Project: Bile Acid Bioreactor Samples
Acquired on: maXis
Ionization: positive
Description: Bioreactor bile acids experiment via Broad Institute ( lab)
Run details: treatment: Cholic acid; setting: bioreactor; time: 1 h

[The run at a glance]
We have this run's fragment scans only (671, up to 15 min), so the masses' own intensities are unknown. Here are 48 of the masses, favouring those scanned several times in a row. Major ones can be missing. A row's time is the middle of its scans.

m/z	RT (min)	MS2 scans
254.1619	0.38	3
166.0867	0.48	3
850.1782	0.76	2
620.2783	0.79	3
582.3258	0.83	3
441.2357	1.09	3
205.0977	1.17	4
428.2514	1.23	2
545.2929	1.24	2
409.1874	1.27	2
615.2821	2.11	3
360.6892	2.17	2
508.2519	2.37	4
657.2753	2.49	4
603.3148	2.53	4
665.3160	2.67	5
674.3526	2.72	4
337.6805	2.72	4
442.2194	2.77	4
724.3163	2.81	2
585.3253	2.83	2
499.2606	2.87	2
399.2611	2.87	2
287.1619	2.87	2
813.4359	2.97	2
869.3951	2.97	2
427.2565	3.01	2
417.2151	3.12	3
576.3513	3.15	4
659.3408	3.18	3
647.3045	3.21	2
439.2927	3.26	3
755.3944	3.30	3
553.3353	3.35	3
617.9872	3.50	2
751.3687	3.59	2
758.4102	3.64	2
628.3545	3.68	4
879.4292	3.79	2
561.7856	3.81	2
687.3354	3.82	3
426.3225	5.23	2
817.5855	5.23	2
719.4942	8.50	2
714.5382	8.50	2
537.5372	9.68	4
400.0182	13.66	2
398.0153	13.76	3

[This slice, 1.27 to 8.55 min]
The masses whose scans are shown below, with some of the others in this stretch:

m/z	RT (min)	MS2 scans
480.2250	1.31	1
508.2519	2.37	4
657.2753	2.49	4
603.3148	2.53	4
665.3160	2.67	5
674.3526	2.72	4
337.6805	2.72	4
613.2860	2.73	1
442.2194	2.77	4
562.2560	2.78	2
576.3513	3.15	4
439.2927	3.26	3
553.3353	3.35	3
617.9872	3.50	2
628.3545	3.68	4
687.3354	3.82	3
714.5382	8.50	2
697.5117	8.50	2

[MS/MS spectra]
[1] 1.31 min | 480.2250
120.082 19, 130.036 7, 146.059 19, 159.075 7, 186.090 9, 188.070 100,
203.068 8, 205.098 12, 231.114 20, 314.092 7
[M+H]+ of C25H29N5O5; a weak lead is NC(=O)CCC(N)C(=O)NC(Cc1ccccc1)C(=O)NC(Cc1c[nH]c2ccccc12)C(=O)O or something close to it. (p = 0.52).
Peak formulas, by exact mass:
  146.059 C9H8NO+
  159.075 C6H11N2O3+
  186.090 C12H12NO+
  188.070 C11H10NO2+
Candidates, with the chance of each:
  NC(=O)CCC(N)C(=O)NC(Cc1ccccc1)C(=O)NC(Cc1c[nH]c2ccccc12)C(=O)O as [M+H]+ 0.41
  O=C(CCC1NC(=O)C(Cc2ccccc2)NC1=O)NC(Cc1c[nH]c2ccccc12)C(=O)O as [M+NH4]+ 0.06
  not listed 0.53

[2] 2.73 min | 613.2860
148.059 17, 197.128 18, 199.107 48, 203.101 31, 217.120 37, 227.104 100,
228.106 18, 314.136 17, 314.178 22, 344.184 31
Unknown.

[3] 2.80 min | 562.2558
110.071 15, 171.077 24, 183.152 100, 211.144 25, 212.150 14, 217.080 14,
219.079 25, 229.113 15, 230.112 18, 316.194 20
Likely formula C23H39N5O9S ([M+H]+, ion C23H40N5O9S+). (p = 0.92). Class: Polypeptides. This scan alone may not settle the call.
Peak formulas, by exact mass:
  110.071 C5H8N3+
  171.077 C7H11N2O3+
  211.144 C11H19N2O2+
  212.150 C9H18N5O+
  230.112 C9H16N3O4+

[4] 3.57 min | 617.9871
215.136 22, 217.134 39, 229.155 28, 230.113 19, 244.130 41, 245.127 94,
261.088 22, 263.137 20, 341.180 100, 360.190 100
Not annotated.

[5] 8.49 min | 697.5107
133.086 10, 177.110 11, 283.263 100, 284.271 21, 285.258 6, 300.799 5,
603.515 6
[M+H]+ of C36H72O12; a weak lead is CCCCCCCCCCCCCCCC(=O)OCCOCCOCCOCCOCCOCCOCCOCCOCCOCCO or something close to it. (p = 0.63). Class: Fatty Acyls.
Peak formulas, by exact mass:
  133.086 C6H13O3+
  177.110 C8H17O4+
  283.263 C18H35O2+
  285.258 C21H33+

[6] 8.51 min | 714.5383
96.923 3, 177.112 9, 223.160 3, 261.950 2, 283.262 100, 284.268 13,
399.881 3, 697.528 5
Appears at about the same time as scan 5, and together they fit one molecule, C36H72O12, as [M+H]+ there and [M+NH4]+ here. [M+NH4]+ of C36H72O12; probably CCCCCCCCCCCCCCCC(=O)OCCOCCOCCOCCOCCOCCOCCOCCOCCOCCO or a near isomer. (p = 0.72). Class: Fatty Acyls.
Peak formulas, by exact mass:
  177.112 C8H17O4+
  283.262 C18H35O2+

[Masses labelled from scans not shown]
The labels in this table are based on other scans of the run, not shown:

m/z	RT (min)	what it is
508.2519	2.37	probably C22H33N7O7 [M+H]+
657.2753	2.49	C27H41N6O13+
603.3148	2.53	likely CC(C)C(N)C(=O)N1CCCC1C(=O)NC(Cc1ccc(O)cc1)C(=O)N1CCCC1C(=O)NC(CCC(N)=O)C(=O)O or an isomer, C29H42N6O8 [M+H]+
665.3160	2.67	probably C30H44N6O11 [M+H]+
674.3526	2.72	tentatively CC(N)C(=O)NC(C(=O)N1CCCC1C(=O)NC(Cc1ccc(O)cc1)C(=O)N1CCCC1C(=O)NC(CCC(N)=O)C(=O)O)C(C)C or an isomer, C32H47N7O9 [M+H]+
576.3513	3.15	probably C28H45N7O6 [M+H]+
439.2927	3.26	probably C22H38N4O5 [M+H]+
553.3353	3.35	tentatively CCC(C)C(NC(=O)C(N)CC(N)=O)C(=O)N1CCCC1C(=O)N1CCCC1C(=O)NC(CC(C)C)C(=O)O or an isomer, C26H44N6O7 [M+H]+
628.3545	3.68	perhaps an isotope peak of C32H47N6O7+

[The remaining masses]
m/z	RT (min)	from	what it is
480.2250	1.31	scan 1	tentatively NC(=O)CCC(N)C(=O)NC(Cc1ccccc1)C(=O)NC(Cc1c[nH]c2ccccc12)C(=O)O or an isomer, C25H29N5O5 [M+H]+
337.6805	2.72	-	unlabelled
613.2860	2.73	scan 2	unlabelled
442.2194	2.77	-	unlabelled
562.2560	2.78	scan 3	probably C23H39N5O9S [M+H]+
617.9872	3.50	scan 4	unlabelled
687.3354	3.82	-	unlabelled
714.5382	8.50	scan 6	likely CCCCCCCCCCCCCCCC(=O)OCCOCCOCCOCCOCCOCCOCCOCCOCCOCCO or an isomer, C36H72O12 [M+NH4]+, usually a lab contaminant
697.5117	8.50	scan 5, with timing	probably [M+H]+ of the molecule that gives 714.5382 (C36H72O12), usually a lab contaminant

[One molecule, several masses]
- At 8.50 min, 2 masses probably come from one molecule, likely CCCCCCCCCCCCCCCC(=O)OCCOCCOCCOCCOCCOCCOCCOCCOCCOCCO or an isomer (C36H72O12), usually a lab contaminant: 714.5382 [M+NH4]+ and 697.5117 [M+H]+.